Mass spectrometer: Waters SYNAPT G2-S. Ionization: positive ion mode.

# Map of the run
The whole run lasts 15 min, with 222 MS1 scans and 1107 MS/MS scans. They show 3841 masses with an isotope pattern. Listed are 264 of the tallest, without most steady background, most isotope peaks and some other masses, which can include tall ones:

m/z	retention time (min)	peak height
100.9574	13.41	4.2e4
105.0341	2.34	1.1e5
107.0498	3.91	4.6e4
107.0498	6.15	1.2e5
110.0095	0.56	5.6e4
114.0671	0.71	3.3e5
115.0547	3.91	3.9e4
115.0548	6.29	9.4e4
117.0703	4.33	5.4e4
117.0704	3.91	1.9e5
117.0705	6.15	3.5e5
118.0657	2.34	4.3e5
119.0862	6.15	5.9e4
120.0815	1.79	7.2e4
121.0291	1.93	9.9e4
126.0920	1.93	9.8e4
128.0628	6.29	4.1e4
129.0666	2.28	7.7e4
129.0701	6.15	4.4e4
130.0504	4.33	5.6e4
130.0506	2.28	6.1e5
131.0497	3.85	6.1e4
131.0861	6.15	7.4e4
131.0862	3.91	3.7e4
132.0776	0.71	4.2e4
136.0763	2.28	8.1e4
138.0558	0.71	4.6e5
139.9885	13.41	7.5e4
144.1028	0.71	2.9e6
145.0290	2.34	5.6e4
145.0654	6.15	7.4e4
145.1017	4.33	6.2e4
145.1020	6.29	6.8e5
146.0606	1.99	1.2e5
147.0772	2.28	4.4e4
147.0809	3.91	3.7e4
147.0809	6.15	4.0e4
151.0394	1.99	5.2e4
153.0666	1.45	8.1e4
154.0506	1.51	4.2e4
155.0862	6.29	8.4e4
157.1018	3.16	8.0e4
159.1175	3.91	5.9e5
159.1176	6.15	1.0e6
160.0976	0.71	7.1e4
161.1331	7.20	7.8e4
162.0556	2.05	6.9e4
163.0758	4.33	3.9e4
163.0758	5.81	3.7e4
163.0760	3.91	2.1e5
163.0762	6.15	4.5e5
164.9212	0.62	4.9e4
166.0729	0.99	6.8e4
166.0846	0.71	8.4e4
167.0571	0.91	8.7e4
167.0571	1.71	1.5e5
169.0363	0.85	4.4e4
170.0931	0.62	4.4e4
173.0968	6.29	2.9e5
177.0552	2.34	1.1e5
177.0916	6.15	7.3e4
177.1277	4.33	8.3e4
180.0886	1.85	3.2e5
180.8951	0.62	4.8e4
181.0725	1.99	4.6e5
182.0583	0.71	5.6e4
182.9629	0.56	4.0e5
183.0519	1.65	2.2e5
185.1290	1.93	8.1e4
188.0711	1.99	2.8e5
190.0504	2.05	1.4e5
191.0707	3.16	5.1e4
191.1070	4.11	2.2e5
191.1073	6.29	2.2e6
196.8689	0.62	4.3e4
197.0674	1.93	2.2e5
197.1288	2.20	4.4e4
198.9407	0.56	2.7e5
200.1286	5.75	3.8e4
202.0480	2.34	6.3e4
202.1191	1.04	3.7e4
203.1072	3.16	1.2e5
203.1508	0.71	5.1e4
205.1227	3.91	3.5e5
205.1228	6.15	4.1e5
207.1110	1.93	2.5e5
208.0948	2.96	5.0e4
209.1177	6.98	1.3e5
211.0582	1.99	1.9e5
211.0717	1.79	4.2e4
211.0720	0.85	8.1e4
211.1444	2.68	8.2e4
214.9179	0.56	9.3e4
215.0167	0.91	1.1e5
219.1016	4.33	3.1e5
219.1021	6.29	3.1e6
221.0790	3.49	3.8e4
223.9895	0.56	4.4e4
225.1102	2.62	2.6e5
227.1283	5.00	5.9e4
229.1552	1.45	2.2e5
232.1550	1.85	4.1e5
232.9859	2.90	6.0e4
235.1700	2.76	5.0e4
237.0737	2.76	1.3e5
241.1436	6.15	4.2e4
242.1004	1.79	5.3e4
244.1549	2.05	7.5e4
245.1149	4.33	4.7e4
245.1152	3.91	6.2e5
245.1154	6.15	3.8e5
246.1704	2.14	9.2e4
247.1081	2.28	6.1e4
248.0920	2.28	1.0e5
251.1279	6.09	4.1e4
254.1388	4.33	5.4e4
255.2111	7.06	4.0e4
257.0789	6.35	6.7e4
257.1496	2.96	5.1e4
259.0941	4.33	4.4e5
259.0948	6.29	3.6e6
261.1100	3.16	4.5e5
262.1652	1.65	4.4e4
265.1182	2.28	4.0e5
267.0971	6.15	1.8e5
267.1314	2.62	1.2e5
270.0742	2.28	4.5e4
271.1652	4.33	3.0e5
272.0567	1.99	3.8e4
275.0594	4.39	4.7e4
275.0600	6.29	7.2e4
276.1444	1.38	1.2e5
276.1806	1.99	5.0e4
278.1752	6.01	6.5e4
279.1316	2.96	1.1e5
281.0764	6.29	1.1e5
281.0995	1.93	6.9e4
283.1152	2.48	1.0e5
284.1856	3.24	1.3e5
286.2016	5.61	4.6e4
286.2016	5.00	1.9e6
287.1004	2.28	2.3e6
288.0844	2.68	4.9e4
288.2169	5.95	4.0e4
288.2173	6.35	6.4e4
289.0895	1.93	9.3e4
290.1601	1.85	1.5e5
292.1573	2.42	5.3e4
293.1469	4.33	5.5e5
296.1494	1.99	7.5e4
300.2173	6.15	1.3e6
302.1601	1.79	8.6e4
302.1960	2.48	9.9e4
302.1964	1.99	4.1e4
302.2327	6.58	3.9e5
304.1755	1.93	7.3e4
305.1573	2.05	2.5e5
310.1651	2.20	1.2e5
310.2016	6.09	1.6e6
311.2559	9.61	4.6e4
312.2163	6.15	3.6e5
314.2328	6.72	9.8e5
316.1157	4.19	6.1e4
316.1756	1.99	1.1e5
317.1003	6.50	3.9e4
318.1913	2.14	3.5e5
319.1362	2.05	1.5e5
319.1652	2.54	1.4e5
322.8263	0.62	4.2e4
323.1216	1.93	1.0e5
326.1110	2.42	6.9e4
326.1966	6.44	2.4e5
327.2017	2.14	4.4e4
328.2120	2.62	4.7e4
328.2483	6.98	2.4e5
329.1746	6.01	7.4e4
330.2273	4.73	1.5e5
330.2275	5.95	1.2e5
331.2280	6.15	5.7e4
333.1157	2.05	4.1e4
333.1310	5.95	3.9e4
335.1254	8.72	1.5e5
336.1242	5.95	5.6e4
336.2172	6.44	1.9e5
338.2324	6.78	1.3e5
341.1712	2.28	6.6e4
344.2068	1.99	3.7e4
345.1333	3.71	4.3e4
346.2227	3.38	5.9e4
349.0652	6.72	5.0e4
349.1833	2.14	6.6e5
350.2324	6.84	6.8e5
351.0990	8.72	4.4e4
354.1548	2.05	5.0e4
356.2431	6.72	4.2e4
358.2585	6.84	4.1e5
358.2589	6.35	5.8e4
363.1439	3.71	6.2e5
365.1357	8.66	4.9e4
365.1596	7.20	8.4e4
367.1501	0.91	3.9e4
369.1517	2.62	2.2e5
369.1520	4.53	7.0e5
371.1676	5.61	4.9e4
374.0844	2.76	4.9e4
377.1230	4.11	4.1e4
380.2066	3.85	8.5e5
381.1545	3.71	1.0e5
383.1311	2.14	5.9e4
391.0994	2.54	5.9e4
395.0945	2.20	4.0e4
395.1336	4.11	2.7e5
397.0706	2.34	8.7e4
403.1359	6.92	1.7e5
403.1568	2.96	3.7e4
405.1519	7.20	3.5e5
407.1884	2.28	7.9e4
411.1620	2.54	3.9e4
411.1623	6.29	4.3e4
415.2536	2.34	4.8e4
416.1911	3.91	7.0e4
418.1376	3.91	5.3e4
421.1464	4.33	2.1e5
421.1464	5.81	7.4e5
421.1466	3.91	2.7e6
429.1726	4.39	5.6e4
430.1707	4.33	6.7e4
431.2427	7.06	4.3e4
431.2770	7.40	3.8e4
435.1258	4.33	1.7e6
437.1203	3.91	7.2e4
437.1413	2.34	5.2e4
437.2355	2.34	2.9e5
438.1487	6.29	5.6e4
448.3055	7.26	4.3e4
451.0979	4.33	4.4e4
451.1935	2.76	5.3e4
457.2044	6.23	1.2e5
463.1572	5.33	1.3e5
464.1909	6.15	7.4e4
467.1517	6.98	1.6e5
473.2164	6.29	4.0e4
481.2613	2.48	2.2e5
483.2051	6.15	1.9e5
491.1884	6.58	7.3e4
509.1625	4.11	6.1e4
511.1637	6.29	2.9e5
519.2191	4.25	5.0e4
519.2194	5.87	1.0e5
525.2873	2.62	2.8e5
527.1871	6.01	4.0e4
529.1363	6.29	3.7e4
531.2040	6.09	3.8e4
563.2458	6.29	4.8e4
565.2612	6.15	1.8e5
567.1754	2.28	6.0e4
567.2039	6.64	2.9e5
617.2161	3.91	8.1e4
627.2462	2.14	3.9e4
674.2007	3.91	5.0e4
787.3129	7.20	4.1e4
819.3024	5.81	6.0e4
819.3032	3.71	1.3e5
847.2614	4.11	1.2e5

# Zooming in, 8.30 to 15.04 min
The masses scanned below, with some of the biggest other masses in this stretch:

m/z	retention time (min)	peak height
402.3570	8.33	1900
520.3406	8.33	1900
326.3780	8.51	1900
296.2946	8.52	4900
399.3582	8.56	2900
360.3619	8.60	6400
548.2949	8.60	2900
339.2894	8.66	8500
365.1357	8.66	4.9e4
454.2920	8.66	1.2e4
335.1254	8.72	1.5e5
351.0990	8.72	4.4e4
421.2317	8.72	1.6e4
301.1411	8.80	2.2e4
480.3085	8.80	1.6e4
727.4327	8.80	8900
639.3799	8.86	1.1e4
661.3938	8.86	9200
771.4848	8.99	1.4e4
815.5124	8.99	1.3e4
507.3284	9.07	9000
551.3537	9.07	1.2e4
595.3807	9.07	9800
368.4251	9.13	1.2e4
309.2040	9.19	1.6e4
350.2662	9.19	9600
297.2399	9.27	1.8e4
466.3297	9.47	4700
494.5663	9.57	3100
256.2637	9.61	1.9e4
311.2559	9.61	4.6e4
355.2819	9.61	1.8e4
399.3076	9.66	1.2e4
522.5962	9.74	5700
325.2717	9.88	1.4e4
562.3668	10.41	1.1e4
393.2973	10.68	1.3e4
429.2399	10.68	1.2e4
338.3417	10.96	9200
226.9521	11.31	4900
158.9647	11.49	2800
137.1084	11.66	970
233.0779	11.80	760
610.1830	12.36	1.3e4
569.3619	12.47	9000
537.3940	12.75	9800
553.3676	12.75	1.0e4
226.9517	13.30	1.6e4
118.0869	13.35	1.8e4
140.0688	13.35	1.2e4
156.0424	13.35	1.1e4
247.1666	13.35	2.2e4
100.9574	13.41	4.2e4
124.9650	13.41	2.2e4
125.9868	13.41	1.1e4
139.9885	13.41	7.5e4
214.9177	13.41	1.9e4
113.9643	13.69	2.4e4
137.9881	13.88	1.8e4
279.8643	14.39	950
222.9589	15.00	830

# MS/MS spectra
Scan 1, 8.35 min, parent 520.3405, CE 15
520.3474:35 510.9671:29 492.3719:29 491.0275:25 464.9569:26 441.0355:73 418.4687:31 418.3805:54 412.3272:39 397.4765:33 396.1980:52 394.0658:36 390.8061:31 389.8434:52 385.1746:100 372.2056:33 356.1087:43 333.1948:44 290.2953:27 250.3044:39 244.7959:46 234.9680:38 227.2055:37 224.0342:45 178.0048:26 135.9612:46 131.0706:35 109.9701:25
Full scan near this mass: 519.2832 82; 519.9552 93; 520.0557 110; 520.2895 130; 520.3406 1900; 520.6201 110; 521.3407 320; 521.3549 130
Ion formula probably C26H51NO7P+. Much of the strong signal is not assigned to this ion.

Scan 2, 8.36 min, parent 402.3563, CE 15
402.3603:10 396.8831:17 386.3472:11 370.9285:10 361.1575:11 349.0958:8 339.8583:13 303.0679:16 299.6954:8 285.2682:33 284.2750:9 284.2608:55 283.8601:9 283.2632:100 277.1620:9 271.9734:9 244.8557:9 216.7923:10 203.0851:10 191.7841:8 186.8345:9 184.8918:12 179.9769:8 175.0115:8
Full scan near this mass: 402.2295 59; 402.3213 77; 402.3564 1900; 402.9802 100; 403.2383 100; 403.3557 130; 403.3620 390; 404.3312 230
Ion formula probably C23H48NO4+. A better scan would help confirm this. (p = 0.87).
Fragment ions:
  402.3603 C23H48NO4+ (precursor)
  284.2608 C17H34NO2+
  283.2632 C18H35O2+

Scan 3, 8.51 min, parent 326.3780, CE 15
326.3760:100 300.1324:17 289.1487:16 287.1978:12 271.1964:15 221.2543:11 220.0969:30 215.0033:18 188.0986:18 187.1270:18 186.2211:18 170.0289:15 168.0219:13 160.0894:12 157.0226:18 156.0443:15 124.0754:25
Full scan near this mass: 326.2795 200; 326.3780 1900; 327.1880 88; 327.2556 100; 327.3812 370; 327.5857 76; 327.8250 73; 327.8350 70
Ion formula probably C22H48N+. A better scan would help confirm this. Much of the strong signal is not assigned to this ion.

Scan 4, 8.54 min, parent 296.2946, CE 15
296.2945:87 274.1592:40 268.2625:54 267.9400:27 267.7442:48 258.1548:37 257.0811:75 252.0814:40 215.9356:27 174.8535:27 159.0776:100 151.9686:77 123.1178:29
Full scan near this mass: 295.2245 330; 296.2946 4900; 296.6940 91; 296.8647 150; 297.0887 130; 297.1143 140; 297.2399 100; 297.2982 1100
Ion formula probably C19H38NO+. May be an in-source fragment. Much of the strong signal is not assigned to this ion.

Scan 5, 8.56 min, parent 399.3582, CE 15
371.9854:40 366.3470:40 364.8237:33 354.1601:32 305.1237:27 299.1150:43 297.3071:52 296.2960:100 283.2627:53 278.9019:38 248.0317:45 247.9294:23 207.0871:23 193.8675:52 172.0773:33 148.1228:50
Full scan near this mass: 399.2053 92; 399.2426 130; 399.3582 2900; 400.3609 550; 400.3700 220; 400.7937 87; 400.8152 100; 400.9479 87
Ion formula probably C23H47N2O3+. Much of the strong signal is not assigned to this ion.

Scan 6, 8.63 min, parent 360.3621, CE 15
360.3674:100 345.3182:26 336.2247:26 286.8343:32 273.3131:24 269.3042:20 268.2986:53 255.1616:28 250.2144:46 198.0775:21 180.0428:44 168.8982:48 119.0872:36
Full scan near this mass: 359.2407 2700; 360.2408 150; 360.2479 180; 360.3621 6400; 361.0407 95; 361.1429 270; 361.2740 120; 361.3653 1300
Tentatively Cetalkonium, CCCCCCCCCCCCCCCC[N+](C)(C)Cc1ccccc1 or a related isomer (C25H46N, [M]+).

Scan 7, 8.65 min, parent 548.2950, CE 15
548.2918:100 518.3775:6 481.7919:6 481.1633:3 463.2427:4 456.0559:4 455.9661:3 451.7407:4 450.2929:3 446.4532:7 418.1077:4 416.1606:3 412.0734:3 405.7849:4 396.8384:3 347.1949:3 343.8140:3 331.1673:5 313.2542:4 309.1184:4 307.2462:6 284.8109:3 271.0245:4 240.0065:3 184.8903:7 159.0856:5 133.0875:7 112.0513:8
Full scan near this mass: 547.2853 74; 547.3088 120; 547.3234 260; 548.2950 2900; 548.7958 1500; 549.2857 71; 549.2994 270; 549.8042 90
Ion formula probably C24H48NNaO9P+. Another ion of the same compound would help confirm this.

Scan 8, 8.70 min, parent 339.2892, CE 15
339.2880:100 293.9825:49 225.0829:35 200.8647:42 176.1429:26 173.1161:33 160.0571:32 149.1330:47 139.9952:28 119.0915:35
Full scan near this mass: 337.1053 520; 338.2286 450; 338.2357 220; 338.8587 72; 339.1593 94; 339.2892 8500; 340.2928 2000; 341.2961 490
Ion formula C21H39O3+; adduct and structure open. May be an in-source fragment. Much of the strong signal is not assigned to this ion.

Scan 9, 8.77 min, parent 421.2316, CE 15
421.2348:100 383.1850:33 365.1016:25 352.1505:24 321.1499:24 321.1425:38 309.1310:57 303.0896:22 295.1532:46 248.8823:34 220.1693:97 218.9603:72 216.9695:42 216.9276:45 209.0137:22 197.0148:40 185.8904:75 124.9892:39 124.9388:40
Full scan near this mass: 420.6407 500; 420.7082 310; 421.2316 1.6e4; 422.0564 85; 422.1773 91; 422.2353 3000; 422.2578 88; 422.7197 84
Ion formula C18H39NaO7P+; adduct and structure open. A better scan would help confirm this. Much of the strong signal is not assigned to this ion.

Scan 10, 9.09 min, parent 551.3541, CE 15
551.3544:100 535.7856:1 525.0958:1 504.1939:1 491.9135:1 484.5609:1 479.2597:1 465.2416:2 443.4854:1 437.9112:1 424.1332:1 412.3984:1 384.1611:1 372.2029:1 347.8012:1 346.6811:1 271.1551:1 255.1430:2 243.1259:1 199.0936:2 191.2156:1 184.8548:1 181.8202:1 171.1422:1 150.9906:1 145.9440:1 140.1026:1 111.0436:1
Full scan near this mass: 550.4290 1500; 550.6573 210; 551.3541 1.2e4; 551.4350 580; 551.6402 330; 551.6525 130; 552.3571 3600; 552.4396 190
Ion formula C29H52NaO8+; adduct and structure open. A better scan would help confirm this.

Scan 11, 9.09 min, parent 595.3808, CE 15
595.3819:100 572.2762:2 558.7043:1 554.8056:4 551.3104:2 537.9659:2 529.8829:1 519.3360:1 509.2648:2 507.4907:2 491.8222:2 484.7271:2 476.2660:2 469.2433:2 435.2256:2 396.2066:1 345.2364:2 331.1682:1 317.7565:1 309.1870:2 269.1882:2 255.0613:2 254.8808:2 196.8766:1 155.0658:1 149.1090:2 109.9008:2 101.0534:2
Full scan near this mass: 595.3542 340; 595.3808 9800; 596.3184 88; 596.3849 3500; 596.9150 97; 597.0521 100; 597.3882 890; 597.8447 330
Ion formula probably C31H56NaO9+. Another ion of the same compound would help confirm this.

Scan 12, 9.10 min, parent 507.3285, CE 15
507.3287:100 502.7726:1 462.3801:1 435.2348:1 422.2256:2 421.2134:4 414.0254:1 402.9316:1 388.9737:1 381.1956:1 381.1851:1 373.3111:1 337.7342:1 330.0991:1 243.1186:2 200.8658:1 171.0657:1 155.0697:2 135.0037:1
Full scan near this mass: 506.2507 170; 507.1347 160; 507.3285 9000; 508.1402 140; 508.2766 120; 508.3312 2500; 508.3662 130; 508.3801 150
Ion formula probably C29H47O7+. A better scan would help confirm this.

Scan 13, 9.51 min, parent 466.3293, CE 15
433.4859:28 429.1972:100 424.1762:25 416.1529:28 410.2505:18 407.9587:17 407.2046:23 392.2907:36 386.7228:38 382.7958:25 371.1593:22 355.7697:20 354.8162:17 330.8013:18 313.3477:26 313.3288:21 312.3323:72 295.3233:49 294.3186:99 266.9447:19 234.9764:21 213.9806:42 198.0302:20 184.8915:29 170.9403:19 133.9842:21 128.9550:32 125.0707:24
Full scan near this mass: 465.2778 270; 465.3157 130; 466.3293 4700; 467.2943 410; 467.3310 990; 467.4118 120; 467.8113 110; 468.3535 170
Ion formula probably C23H49NO6P+. Much of the strong signal is not assigned to this ion.

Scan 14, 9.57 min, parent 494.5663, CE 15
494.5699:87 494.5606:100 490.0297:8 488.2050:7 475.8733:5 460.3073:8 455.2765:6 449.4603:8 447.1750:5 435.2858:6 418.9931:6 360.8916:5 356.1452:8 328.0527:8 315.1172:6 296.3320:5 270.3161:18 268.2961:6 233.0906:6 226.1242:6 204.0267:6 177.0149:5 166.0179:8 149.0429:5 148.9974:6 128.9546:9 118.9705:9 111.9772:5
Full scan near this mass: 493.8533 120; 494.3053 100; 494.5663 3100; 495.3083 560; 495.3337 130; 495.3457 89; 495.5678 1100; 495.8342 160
Ion formula probably C34H72N+.

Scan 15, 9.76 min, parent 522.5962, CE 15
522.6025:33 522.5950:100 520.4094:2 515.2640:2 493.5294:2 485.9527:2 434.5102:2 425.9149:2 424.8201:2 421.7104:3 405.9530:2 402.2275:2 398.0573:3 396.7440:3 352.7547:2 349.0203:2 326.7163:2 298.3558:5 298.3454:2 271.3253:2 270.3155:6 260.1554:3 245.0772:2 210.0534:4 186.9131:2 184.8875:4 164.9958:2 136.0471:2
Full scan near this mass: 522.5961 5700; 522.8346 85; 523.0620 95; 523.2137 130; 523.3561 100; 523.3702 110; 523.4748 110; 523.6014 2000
Ion formula probably C36H76N+.

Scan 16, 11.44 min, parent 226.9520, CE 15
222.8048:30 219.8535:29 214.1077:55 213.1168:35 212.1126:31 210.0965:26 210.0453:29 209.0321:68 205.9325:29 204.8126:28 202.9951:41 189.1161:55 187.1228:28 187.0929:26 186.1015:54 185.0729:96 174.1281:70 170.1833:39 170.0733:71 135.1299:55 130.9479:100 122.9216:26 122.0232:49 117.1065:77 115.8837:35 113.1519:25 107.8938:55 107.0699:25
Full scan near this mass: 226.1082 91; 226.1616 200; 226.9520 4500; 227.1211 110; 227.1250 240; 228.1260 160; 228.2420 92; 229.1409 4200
Formula: undetermined. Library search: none.

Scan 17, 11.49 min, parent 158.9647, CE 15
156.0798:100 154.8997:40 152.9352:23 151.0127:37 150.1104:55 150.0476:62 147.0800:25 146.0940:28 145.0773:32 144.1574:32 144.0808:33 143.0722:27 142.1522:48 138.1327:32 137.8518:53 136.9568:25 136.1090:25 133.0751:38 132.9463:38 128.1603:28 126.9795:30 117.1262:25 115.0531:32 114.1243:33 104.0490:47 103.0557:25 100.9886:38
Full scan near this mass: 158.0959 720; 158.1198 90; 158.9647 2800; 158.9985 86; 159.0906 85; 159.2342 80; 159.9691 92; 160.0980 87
Formula: undetermined. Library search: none.

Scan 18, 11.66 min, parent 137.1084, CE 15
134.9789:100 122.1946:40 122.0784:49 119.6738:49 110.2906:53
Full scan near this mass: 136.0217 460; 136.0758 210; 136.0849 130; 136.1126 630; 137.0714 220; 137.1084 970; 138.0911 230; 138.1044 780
Ion formula C8H13N2+; adduct and structure open. A better scan would help confirm this. Much of the strong signal is not assigned to this ion. The spectrum may be mixed.

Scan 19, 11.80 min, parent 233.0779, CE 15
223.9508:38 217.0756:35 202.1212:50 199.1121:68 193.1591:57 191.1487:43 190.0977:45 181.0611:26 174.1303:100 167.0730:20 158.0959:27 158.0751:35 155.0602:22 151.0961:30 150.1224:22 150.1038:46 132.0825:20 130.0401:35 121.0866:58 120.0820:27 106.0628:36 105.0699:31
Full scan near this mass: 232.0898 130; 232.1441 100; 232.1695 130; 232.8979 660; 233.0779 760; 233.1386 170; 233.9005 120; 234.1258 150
By mass alone: 121.0866 C5H13O3+, 105.0699 C8H9+. Formula: undetermined. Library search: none. The spectrum may be mixed.

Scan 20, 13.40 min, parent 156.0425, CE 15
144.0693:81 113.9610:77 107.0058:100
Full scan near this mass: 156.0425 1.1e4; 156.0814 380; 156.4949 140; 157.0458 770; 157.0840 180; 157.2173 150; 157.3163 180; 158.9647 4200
Ion formula probably C5H11KNO2+. Another ion of the same compound would help confirm this. Much of the strong signal is not assigned to this ion.

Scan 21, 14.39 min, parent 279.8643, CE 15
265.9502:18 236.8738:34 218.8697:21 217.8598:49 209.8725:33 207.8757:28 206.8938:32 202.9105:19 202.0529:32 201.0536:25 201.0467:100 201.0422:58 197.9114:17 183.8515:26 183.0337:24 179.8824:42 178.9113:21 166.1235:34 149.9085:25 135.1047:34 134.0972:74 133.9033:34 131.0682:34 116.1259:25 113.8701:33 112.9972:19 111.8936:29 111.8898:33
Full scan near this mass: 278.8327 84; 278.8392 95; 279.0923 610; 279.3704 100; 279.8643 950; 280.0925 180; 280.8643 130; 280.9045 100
Formula: undetermined. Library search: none. The spectrum may be mixed.

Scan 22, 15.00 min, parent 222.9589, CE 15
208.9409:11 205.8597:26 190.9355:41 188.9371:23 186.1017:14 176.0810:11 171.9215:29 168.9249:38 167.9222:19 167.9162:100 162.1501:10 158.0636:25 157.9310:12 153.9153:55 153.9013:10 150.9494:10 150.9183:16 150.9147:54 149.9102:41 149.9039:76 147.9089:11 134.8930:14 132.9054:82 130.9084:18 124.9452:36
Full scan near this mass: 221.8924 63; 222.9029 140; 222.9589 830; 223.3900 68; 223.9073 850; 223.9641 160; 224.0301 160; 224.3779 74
Reads as inorganic or metal-containing ion. A better scan would help confirm this. (p = 0.78)

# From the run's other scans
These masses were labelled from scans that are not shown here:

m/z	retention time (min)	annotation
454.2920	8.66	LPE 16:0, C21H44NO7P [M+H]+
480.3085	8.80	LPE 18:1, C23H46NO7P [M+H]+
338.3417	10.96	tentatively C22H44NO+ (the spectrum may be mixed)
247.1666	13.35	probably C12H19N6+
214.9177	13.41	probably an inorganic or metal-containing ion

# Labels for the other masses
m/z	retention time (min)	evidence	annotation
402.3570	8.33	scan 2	tentatively C23H48NO4+
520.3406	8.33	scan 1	tentatively C26H51NO7P+ (the spectrum may be mixed)
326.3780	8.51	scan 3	tentatively C22H48N+ (the spectrum may be mixed)
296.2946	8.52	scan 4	tentatively C19H38NO+ (the spectrum may be mixed)
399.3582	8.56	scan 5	tentatively C23H47N2O3+ (the spectrum may be mixed)
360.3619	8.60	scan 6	tentatively Cetalkonium or an isomer, C25H46N [M]+, usually a lab contaminant
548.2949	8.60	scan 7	tentatively C24H48NNaO9P+
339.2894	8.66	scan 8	probably C21H39O3+ (the spectrum may be mixed)
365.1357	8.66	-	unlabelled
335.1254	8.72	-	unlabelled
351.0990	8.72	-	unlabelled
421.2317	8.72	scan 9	probably C18H39NaO7P+ (the spectrum may be mixed)
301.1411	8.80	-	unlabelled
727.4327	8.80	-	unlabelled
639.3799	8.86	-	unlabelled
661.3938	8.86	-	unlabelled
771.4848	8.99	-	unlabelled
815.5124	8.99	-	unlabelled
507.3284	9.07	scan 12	tentatively C29H47O7+, in a PEG-type series, so probably a contaminant
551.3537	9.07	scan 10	probably C29H52NaO8+, in a PEG-type series, so probably a contaminant
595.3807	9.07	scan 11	tentatively C31H56NaO9+, in a PEG-type series, so probably a contaminant
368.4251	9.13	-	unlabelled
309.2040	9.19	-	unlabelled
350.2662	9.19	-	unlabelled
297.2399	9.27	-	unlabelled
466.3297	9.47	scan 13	tentatively C23H49NO6P+ (the spectrum may be mixed)
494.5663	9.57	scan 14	tentatively C34H72N+
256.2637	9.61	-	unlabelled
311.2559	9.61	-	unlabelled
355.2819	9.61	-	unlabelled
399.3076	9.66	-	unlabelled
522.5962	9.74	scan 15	tentatively C36H76N+
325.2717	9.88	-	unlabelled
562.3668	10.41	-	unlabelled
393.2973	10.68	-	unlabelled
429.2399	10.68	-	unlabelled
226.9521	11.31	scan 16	unlabelled
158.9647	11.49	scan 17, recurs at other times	unlabelled (perhaps background, or a peak's tail)
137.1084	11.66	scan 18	probably C8H13N2+ (the spectrum may be mixed)
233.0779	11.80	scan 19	unlabelled
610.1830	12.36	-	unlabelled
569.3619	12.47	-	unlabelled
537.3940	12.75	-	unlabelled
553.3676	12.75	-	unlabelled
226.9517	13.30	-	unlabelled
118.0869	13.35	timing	probably [M+H]+ of the molecule that gives 156.0424 (tentatively C5H11NO2)
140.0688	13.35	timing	probably [M+Na]+ of the molecule that gives 156.0424 (tentatively C5H11NO2)
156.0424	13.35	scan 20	tentatively C5H11KNO2+ (the spectrum may be mixed), which with 118.0869 and 140.0688 fits [M+K]+ of C5H11NO2
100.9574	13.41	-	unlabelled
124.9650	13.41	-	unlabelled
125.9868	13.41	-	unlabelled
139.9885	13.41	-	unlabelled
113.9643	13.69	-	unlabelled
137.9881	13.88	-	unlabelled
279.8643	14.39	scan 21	unlabelled
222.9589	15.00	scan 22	probably an inorganic or metal-containing ion

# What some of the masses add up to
- At 13.35 min, 3 masses probably come from one molecule, C5H11NO2: 156.0424 [M+K]+, 118.0869 [M+H]+ and 140.0688 [M+Na]+.